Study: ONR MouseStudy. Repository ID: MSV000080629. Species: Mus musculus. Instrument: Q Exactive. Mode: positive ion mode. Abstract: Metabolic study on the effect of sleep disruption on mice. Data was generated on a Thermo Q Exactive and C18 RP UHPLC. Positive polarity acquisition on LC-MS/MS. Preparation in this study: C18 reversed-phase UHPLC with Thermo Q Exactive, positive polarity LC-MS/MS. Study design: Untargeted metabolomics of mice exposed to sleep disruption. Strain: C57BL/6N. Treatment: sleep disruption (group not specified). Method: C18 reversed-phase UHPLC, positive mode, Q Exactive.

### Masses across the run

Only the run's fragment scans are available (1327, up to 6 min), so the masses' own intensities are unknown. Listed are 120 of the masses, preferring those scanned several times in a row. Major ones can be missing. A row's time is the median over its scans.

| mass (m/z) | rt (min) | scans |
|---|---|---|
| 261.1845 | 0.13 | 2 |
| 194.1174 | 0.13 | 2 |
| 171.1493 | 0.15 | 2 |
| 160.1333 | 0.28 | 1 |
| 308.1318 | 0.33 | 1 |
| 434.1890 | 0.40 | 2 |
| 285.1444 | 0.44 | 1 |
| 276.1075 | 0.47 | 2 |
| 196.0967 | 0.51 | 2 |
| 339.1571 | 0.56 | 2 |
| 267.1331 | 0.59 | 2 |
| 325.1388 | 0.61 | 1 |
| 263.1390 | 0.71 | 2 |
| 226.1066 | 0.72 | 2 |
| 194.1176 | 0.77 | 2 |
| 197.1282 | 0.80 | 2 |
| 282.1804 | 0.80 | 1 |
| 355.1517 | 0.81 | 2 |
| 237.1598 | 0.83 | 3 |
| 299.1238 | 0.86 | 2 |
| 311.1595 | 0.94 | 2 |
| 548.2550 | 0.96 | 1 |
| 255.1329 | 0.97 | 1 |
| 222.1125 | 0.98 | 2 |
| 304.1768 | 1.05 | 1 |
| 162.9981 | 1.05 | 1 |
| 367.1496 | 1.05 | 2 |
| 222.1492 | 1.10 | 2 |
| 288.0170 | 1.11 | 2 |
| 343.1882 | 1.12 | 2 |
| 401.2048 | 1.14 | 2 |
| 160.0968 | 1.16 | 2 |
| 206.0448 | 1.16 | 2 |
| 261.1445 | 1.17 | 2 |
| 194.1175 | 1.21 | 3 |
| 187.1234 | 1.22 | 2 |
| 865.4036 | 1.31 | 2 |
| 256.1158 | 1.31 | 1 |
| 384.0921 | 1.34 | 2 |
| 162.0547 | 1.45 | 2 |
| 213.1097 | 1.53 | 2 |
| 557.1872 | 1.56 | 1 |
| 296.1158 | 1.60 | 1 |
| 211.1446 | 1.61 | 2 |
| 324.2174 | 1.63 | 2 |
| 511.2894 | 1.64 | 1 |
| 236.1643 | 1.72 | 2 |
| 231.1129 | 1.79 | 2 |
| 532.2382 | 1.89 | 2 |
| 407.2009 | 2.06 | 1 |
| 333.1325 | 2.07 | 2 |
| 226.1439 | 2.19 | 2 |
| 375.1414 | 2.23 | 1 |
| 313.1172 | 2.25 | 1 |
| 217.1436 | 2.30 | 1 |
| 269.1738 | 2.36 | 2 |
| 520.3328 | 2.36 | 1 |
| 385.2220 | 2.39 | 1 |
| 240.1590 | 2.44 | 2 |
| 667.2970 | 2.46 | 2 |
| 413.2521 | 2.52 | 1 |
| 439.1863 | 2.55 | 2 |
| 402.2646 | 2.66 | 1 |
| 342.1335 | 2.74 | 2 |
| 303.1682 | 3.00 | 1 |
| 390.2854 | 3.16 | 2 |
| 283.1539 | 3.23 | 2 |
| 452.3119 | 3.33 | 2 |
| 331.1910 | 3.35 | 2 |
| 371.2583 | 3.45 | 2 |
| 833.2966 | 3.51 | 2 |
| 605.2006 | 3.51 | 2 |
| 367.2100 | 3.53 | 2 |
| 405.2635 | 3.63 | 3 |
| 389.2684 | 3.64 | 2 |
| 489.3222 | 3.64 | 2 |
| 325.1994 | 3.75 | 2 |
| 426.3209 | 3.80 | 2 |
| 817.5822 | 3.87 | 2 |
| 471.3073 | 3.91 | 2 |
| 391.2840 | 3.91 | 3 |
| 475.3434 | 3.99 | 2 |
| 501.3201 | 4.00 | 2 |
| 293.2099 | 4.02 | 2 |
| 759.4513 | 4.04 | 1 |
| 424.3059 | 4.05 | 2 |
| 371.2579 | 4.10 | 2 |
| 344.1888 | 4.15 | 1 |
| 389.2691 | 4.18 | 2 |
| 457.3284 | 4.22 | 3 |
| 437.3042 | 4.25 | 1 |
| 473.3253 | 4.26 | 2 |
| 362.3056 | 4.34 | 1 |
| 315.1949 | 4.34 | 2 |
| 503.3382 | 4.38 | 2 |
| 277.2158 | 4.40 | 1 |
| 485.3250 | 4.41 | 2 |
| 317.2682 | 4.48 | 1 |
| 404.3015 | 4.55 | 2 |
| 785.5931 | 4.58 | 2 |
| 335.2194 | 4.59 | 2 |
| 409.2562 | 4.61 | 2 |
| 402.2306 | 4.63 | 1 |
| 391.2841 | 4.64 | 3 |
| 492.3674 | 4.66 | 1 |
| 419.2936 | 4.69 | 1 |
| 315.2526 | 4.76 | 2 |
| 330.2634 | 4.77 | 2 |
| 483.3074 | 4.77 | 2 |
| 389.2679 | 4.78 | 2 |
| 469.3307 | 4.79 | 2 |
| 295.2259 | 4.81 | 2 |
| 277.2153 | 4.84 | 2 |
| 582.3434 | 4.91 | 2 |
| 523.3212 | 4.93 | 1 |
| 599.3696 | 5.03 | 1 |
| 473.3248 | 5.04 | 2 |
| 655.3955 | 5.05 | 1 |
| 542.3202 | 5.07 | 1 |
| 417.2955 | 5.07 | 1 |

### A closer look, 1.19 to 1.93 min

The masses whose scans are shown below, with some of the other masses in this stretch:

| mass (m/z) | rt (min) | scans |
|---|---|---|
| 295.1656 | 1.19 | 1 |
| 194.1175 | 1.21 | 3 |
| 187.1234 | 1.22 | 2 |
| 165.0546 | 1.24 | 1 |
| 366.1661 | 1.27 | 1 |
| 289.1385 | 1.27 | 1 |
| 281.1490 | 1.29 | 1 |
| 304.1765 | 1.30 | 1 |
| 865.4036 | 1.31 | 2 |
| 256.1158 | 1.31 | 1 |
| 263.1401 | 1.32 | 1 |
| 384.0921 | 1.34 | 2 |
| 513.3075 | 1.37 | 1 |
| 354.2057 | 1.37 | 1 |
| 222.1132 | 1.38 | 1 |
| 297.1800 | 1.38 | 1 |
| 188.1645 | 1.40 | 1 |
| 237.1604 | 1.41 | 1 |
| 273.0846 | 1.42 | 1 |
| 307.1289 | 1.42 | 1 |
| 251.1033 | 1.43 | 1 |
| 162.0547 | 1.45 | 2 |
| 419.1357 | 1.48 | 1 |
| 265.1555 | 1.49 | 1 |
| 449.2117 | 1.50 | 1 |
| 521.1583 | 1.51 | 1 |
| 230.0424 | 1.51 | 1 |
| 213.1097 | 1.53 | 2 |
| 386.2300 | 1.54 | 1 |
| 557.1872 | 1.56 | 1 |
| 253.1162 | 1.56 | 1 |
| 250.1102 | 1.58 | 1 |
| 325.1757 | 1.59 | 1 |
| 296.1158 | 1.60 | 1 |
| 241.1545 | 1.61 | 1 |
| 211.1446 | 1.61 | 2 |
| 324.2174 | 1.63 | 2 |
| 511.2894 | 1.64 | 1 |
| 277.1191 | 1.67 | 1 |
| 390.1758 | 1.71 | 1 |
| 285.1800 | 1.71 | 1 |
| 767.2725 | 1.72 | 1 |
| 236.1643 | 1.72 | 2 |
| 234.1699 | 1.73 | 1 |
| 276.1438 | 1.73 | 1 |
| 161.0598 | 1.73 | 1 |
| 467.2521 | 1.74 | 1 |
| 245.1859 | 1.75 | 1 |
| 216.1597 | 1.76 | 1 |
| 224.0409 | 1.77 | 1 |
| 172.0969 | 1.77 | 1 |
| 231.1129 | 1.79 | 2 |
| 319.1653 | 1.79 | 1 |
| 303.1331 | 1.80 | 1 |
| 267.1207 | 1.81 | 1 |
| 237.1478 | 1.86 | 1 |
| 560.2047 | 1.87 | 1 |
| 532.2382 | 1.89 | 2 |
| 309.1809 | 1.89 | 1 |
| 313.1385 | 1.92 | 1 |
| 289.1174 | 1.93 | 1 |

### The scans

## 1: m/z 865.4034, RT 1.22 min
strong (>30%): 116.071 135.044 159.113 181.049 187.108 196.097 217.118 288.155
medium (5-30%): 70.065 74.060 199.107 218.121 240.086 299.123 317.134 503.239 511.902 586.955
Low-mass fragments fit 116.071 C5H10NO2+, 74.060 C3H8NO+, 70.065 C4H8N+.

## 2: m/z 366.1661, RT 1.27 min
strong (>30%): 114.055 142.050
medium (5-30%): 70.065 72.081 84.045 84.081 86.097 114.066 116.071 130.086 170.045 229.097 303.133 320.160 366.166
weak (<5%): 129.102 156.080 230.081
Ion formula probably C17H24N3O6+.
Peak formulas, by exact mass: m/z 366.166 precursor; m/z 320.160 C16H22N3O4+ loss of CH2O2; m/z 303.133 C16H19N2O4+ loss of CH5NO2; m/z 230.081 C13H12NO3+; m/z 229.097 C13H13N2O2+; m/z 170.045 C7H8NO4+; m/z 142.050 C6H8NO3+; m/z 130.086 C6H12NO2+; m/z 129.102 C6H13N2O+; m/z 116.071 C5H10NO2+; m/z 114.066 C4H8N3O+; m/z 114.055 C5H8NO2+; m/z 86.097 C5H12N+; m/z 84.081 C5H10N+; m/z 84.045 C4H6NO+; m/z 72.081 C4H10N+; m/z 70.065 C4H8N+

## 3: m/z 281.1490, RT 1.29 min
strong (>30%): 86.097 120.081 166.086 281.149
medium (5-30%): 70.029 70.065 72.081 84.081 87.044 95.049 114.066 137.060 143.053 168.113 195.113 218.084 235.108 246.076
Ion formula probably C14H21N2O4+.
Peak formulas, by exact mass: m/z 281.149 precursor; m/z 235.108 C12H15N2O3+ loss of C2H6O; m/z 195.113 C10H15N2O2+ loss of C4H6O2; m/z 166.086 C9H12NO2+; m/z 137.060 C8H9O2+; m/z 120.081 C8H10N+; m/z 95.049 C6H7O+; m/z 87.044 C4H7O2+; m/z 86.097 C5H12N+; m/z 84.081 C5H10N+; m/z 72.081 C4H10N+; m/z 70.065 C4H8N+; m/z 70.029 C3H4NO+

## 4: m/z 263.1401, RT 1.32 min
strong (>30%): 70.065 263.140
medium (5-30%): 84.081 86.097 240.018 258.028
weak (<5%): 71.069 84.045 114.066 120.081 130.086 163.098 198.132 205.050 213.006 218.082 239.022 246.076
Likely formula C14H18N2O3 ([M+H]+, ion C14H19N2O3+).
Peak formulas, by exact mass: m/z 263.140 precursor; m/z 130.086 C6H12NO2+; m/z 86.097 C5H12N+; m/z 84.081 C5H10N+; m/z 84.045 C4H6NO+; m/z 70.065 C4H8N+

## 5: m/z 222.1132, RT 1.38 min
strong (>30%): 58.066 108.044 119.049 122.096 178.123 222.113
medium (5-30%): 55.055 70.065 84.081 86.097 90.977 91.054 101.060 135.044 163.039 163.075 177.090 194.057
Ion formula C12H16NO3+; adduct and structure open. A better scan would help confirm this.
Peak formulas, by exact mass: m/z 222.113 precursor; m/z 178.123 C11H16NO+ loss of CO2; m/z 177.090 C11H13O2+ loss of CH3NO; m/z 163.075 C10H11O2+ loss of C2H5NO; m/z 163.039 C9H7O3+ loss of C3H9N; m/z 135.044 C8H7O2+ loss of C4H9NO; m/z 122.096 C8H12N+; m/z 119.049 C8H7O+; m/z 108.044 C6H6NO+; m/z 101.060 C5H9O2+; m/z 91.054 C7H7+; m/z 86.097 C5H12N+; m/z 84.081 C5H10N+; m/z 70.065 C4H8N+; m/z 58.066 C3H8N+; m/z 55.055 C4H7+

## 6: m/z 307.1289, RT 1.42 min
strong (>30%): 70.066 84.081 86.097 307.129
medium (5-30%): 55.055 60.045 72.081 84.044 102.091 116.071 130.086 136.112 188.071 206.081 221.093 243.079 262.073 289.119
Likely formula C15H18N2O5 ([M+H]+, ion C15H19N2O5+). Class: Carboxylic acids and derivatives.
Possible structures for C15H18N2O5 [M+H]+ (probability): CC(O)C(NC(Cc1c[nH]c2ccccc12)C(=O)O)C(=O)O, p=37%; something else, p=63%
Peak formulas, by exact mass: m/z 307.129 precursor; m/z 289.119 C15H17N2O4+ loss of H2O; m/z 221.093 C11H13N2O3+ loss of C4H6O2; m/z 206.081 C11H12NO3+; m/z 188.071 C11H10NO2+; m/z 136.112 C9H14N+; m/z 130.086 C6H12NO2+; m/z 116.071 C5H10NO2+; m/z 102.091 C5H12NO+; m/z 86.097 C5H12N+; m/z 84.081 C5H10N+; m/z 84.044 C4H6NO+; m/z 72.081 C4H10N+; m/z 70.066 C4H8N+; m/z 60.045 C2H6NO+; m/z 55.055 C4H7+

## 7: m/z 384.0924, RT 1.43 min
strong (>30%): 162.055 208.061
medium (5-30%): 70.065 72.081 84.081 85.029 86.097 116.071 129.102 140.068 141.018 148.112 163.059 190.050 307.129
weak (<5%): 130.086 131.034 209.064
Likely formula C16H17NO10 ([M+H]+, ion C16H18NO10+). Class: Organooxygen compounds.
Peak formulas, by exact mass: m/z 208.061 C10H10NO4+; m/z 190.050 C10H8NO3+; m/z 162.055 C9H8NO2+; m/z 148.112 C10H14N+; m/z 141.018 C6H5O4+; m/z 131.034 C5H7O4+; m/z 130.086 C6H12NO2+; m/z 116.071 C5H10NO2+; m/z 86.097 C5H12N+; m/z 85.029 C4H5O2+; m/z 84.081 C5H10N+; m/z 72.081 C4H10N+; m/z 70.065 C4H8N+

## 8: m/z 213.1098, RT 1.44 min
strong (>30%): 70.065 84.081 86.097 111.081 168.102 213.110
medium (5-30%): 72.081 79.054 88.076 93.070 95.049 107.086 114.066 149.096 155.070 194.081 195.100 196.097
Precursor loses H2O to 195.100. Low-mass fragments fit 88.076 C4H10NO+, 84.081 C5H10N+, 72.081 C4H10N+, 70.065 C4H8N+. Commonly read as 84.081 (lysine or pipecolate immonium), 70.065 (proline immonium), though other structures fit.

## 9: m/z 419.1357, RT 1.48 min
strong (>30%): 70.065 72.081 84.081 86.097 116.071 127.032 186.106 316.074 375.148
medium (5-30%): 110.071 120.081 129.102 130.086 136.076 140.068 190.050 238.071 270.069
[M+NH4]+ of C21H20ClNO5; a weak lead is Flavopiridol, CN1CCC(c2c(O)cc(O)c3c(=O)cc(-c4ccccc4Cl)oc23)C(O)C1 or something close to it.
Possible structures for C21H20ClNO5 [M+NH4]+ (probability): Flavopiridol, CN1CCC(c2c(O)cc(O)c3c(=O)cc(-c4ccccc4Cl)oc23)C(O)C1, p=26%; something else, p=74%
Peak formulas, by exact mass: m/z 375.148 C20H24ClN2O3+ loss of CO2; m/z 316.074 C17H15ClNO3+; m/z 270.069 C16H13ClNO+; m/z 238.071 C11H12NO5+; m/z 190.050 C10H8NO3+; m/z 136.076 C8H10NO+; m/z 130.086 C6H12NO2+; m/z 129.102 C6H13N2O+; m/z 120.081 C8H10N+; m/z 116.071 C5H10NO2+; m/z 86.097 C5H12N+; m/z 84.081 C5H10N+; m/z 72.081 C4H10N+; m/z 70.065 C4H8N+

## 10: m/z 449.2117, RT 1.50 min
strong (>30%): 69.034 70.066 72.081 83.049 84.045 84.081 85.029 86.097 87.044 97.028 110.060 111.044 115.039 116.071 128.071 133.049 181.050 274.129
Low-mass fragments fit 128.071 C6H10NO2+, 116.071 C5H10NO2+, 115.039 C5H7O3+, 97.028 C5H5O2+, 87.044 C4H7O2+, 86.097 C5H12N+, 85.029 C4H5O2+, 84.081 C5H10N+, 84.045 C4H6NO+, 72.081 C4H10N+, 70.066 C4H8N+, 69.034 C4H5O+. Commonly read as 86.097 (leucine or isoleucine immonium), 84.081 (lysine or pipecolate immonium), 84.045 (glutamate or glutamine fragment), though other structures fit. Formula candidates: C19H33N2O10+ 0.30.

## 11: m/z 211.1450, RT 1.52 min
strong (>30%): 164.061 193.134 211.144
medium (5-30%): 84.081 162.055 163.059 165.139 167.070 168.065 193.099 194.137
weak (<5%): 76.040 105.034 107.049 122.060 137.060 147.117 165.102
Ion formula C11H19N2O2+; adduct and structure open. A better scan would help confirm this.

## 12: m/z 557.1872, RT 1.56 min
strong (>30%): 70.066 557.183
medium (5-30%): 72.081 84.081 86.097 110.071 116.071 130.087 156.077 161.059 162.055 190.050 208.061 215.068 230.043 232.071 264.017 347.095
Low-mass fragments fit 130.087 C6H12NO2+, 116.071 C5H10NO2+, 86.097 C5H12N+, 84.081 C5H10N+, 72.081 C4H10N+, 70.066 C4H8N+. Commonly read as 86.097 (leucine or isoleucine immonium), 84.081 (lysine or pipecolate immonium), 70.066 (proline immonium), though other structures fit.

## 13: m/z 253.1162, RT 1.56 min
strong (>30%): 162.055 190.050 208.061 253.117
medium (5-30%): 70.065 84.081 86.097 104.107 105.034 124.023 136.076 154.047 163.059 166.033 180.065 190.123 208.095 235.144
Likely formula C12H13NO4 ([M+NH4]+, ion C12H17N2O4+).
Peak formulas, by exact mass: m/z 253.117 precursor; m/z 208.061 C10H10NO4+ loss of C2H7N; m/z 190.050 C10H8NO3+; m/z 180.065 C9H10NO3+ loss of C3H7NO; m/z 162.055 C9H8NO2+ loss of C3H9NO2; m/z 136.076 C8H10NO+; m/z 105.034 C7H5O+; m/z 86.097 C5H12N+; m/z 84.081 C5H10N+; m/z 70.065 C4H8N+

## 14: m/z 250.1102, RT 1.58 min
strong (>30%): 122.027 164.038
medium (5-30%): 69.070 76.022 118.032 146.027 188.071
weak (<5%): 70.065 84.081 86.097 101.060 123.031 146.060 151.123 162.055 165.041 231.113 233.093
Likely formula C10H19NO4S ([M+H]+, ion C10H20NO4S+). Class: Carboxylic acids and derivatives.
Possible structures for C10H19NO4S [M+H]+ (probability): N-acetylfelinine*, CC(=O)NC(CSC(C)(C)CCO)C(=O)O, p=17%; CC(=O)NC(CSCCC(C)(C)O)C(=O)O, p=4%; something else, p=79%
Peak formulas, by exact mass: m/z 164.038 C5H10NO3S+ loss of C5H10O; m/z 146.027 C5H8NO2S+; m/z 122.027 C3H8NO2S+; m/z 118.032 C4H8NOS+; m/z 86.097 C5H12N+; m/z 76.022 C2H6NS+; m/z 69.070 C5H9+

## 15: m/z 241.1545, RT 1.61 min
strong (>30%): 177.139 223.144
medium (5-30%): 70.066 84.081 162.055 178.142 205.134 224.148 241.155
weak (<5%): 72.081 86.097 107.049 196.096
Ion formula C12H21N2O3+; adduct and structure open.
Peak formulas, by exact mass: m/z 241.155 precursor; m/z 223.144 C12H19N2O2+ loss of H2O; m/z 205.134 C12H17N2O+ loss of 2 H2O; m/z 177.139 C11H17N2+ loss of CH2O2 + H2O; m/z 84.081 C5H10N+; m/z 70.066 C4H8N+

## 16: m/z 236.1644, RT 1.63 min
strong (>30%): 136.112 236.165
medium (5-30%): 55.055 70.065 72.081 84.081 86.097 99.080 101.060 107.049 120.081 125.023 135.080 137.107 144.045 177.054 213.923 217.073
Likely formula C14H21NO2 ([M+H]+, ion C14H22NO2+).
Peak formulas, by exact mass: m/z 236.165 precursor; m/z 136.112 C9H14N+; m/z 135.080 C9H11O+; m/z 120.081 C8H10N+; m/z 107.049 C7H7O+; m/z 101.060 C5H9O2+; m/z 99.080 C6H11O+; m/z 86.097 C5H12N+; m/z 84.081 C5H10N+; m/z 72.081 C4H10N+; m/z 70.065 C4H8N+; m/z 55.055 C4H7+

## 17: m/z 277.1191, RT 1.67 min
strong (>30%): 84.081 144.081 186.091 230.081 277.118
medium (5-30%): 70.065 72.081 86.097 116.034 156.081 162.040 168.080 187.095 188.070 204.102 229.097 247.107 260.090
Likely formula C14H16N2O4 ([M+H]+, ion C14H17N2O4+).
Peak formulas, by exact mass: m/z 277.118 precursor; m/z 247.107 C13H15N2O3+ loss of CH2O; m/z 230.081 C13H12NO3+ loss of CH5NO; m/z 229.097 C13H13N2O2+ loss of CH4O2; m/z 204.102 C12H14NO2+ loss of C2H3NO2; m/z 188.070 C11H10NO2+ loss of C3H7NO2; m/z 186.091 C12H12NO+ loss of C2H5NO3; m/z 168.080 C12H10N+; m/z 156.081 C11H10N+; m/z 144.081 C10H10N+; m/z 116.034 C4H6NO3+; m/z 86.097 C5H12N+; m/z 84.081 C5H10N+; m/z 72.081 C4H10N+; m/z 70.065 C4H8N+

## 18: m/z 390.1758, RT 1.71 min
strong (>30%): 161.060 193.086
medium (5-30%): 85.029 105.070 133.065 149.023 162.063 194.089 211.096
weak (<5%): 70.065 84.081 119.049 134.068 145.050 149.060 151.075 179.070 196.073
Level 2: Syringin | C17H24O9 | [M+NH4]+ | COc1cc(C=CCO)cc(OC)c1OC1OC(CO)C(O)C(O)C1O Regioisomers cannot be ruled out by MS2. (Organooxygen compounds).
Peak formulas, by exact mass: m/z 211.096 C11H15O4+; m/z 193.086 C11H13O3+; m/z 179.070 C10H11O3+; m/z 161.060 C10H9O2+; m/z 151.075 C9H11O2+; m/z 149.060 C9H9O2+; m/z 145.050 C6H9O4+; m/z 133.065 C9H9O+; m/z 119.049 C8H7O+; m/z 105.070 C8H9+; m/z 85.029 C4H5O2+

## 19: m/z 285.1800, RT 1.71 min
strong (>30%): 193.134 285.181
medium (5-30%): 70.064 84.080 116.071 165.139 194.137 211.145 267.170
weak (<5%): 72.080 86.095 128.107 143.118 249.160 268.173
Ion formula probably C14H25N2O4+.
Peak formulas, by exact mass: m/z 285.181 precursor; m/z 267.170 C14H23N2O3+ loss of H2O; m/z 211.145 C11H19N2O2+ loss of C3H6O2; m/z 193.134 C11H17N2O+ loss of C3H8O3; m/z 165.139 C10H17N2+; m/z 116.071 C5H10NO2+; m/z 86.095 C5H12N+; m/z 84.080 C5H10N+; m/z 70.064 C4H8N+

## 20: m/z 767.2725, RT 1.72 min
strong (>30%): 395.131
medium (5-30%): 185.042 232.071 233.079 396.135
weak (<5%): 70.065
Appears at about the same time as scan 18, and the two masses fit one molecule, C17H24O9, as [M+NH4]+ there and [2M+Na]+ here. So this ion is probably C34H48NaO18+.
Peak formulas, by exact mass: m/z 233.079 C11H14NaO4+; m/z 232.071 C11H13NaO4+•; m/z 185.042 C6H10NaO5+

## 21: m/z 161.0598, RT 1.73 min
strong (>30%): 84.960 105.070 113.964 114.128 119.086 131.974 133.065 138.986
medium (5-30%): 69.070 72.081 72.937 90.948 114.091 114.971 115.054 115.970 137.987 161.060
Ion formula C10H9O2+; adduct and structure open. Some main peaks are unassigned, so the spectrum may be mixed.

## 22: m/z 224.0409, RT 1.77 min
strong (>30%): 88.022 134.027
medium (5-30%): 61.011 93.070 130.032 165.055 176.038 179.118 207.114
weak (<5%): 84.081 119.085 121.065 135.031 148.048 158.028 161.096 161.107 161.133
Likely formula C7H13NO3S2 ([M+H]+, ion C7H14NO3S2+). Class: Carboxylic acids and derivatives.
Possible structures for C7H13NO3S2 [M+H]+ (probability): 2-acetamido-3-(methylsulfanylmethylsulfanyl)propanoic acid, CSCSCC(NC(C)=O)C(=O)O, p=40%; 2-acetamido-4-(methyldisulfanyl)butanoic acid, CSSCCC(NC(C)=O)C(=O)O, p=4%; something else, p=56%
Peak formulas, by exact mass: m/z 176.038 C6H10NO3S+ loss of CH4S; m/z 134.027 C4H8NO2S+ loss of C3H6OS; m/z 130.032 C5H8NOS+ loss of C2H6O2S; m/z 93.070 C7H9+; m/z 88.022 C3H6NS+; m/z 84.081 C5H10N+; m/z 61.011 C2H5S+

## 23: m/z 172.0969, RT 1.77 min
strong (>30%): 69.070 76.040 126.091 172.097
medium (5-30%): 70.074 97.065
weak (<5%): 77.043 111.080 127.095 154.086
Ion formula C8H14NO3+; adduct and structure open. Class: Carboxylic acids and derivatives.
Peak formulas, by exact mass: m/z 172.097 precursor; m/z 126.091 C7H12NO+ loss of CH2O2; m/z 111.080 C7H11O+ loss of CH3NO2; m/z 97.065 C6H9O+ loss of C2H5NO2; m/z 76.040 C2H6NO2+ loss of C6H8O; m/z 69.070 C5H9+

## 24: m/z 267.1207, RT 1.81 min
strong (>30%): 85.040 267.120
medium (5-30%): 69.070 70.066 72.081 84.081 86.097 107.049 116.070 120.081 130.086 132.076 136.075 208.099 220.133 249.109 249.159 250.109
Low-mass fragments fit 130.086 C6H12NO2+, 120.081 C8H10N+, 116.070 C5H10NO2+, 86.097 C5H12N+, 85.040 C3H5N2O+, 84.081 C5H10N+, 72.081 C4H10N+, 70.066 C4H8N+, 69.070 C5H9+. Commonly read as 120.081 (phenylalanine immonium), 86.097 (leucine or isoleucine immonium), 84.081 (lysine or pipecolate immonium), though other structures fit. Formula candidates: C10H15N6O3+ 0.40.

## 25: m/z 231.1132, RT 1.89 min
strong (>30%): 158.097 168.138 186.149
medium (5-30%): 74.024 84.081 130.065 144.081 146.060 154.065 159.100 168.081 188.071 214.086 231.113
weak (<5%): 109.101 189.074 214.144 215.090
[M+H]+ of C13H14N2O2; best candidate, uncertain: Tetrahydroharman-3-carboxylic acid, CC1NC(C(=O)O)Cc2c1[nH]c1ccccc21. Class: Harmala alkaloids.
Possible structures for C13H14N2O2 [M+H]+ (probability): Tetrahydroharman-3-carboxylic acid, CC1NC(C(=O)O)Cc2c1[nH]c1ccccc21, p=63%; something else, p=37%
Peak formulas, by exact mass: m/z 231.113 precursor; m/z 214.086 C13H12NO2+ loss of NH3; m/z 188.071 C11H10NO2+ loss of C2H5N; m/z 168.081 C12H10N+ loss of CH5NO2; m/z 158.097 C11H12N+ loss of C2H3NO2; m/z 154.065 C11H8N+ loss of C2H7NO2; m/z 146.060 C9H8NO+ loss of C4H7NO; m/z 144.081 C10H10N+ loss of C3H5NO2; m/z 130.065 C9H8N+; m/z 84.081 C5H10N+; m/z 74.024 C2H4NO2+

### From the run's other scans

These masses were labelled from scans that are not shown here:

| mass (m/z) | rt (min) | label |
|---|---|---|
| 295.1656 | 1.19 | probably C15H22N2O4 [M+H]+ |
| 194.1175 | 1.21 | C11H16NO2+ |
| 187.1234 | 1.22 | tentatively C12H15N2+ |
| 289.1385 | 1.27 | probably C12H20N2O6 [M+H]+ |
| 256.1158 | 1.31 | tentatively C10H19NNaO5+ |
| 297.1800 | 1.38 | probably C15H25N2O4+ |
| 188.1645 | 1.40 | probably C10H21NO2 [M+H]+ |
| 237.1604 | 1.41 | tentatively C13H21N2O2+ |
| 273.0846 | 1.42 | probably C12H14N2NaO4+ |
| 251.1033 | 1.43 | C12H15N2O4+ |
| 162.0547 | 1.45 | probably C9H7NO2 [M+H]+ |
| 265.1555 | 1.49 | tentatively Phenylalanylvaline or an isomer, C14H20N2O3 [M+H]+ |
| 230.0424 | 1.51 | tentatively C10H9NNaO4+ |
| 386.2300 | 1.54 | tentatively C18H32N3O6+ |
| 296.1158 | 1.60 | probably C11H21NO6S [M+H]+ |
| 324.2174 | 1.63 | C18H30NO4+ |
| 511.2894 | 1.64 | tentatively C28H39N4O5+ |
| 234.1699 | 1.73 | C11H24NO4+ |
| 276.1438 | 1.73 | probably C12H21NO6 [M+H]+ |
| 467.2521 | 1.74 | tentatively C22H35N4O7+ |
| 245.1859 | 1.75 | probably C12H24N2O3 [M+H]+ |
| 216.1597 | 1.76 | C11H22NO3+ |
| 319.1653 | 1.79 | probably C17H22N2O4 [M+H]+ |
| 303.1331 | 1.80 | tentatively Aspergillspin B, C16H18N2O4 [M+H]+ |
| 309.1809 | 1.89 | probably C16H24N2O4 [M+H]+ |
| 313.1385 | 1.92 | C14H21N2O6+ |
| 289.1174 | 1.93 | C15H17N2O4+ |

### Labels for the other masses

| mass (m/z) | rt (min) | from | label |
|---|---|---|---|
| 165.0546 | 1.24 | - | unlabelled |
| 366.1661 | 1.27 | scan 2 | tentatively C17H24N3O6+ |
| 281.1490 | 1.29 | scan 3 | tentatively C14H21N2O4+ |
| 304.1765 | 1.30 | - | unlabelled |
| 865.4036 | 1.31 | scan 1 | unlabelled |
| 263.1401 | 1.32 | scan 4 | probably C14H18N2O3 [M+H]+ |
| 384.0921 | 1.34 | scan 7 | probably C16H17NO10 [M+H]+ |
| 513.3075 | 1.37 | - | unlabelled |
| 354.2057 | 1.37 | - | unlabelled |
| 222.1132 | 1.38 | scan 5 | probably C12H16NO3+ |
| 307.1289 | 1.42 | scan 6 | probably C15H18N2O5 [M+H]+ |
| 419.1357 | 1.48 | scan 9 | tentatively Flavopiridol or an isomer, C21H20ClNO5 [M+NH4]+ |
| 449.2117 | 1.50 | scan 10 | unlabelled |
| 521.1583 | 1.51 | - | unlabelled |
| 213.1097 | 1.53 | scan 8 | unlabelled |
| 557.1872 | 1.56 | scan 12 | unlabelled |
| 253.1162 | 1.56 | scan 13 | probably C12H13NO4 [M+NH4]+ |
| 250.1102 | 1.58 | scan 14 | probably C10H19NO4S [M+H]+ |
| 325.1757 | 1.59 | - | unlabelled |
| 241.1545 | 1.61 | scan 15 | C12H21N2O3+ |
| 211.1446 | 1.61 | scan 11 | probably C11H19N2O2+ |
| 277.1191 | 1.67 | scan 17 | probably C14H16N2O4 [M+H]+ |
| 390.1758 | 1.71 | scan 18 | putatively Syringin or an isomer, C17H24O9 [M+NH4]+ |
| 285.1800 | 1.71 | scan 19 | tentatively C14H25N2O4+ |
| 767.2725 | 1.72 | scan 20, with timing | probably [2M+Na]+ of the molecule that gives 390.1758 (putatively Syringin or an isomer) |
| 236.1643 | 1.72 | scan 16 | probably C14H21NO2 [M+H]+ |
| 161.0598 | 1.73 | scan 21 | probably C10H9O2+ (the spectrum may be mixed) |
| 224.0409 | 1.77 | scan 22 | probably C7H13NO3S2 [M+H]+ |
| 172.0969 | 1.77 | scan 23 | C8H14NO3+ |
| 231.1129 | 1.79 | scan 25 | tentatively Tetrahydroharman-3-carboxylic acid, C13H14N2O2 [M+H]+ |
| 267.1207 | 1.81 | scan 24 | unlabelled |
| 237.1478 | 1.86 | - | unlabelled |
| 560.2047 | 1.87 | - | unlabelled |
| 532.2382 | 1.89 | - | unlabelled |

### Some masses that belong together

- At 1.71 min, 2 masses probably come from one molecule, putatively Syringin or an isomer (C17H24O9): 390.1758 [M+NH4]+ and 767.2725 [2M+Na]+.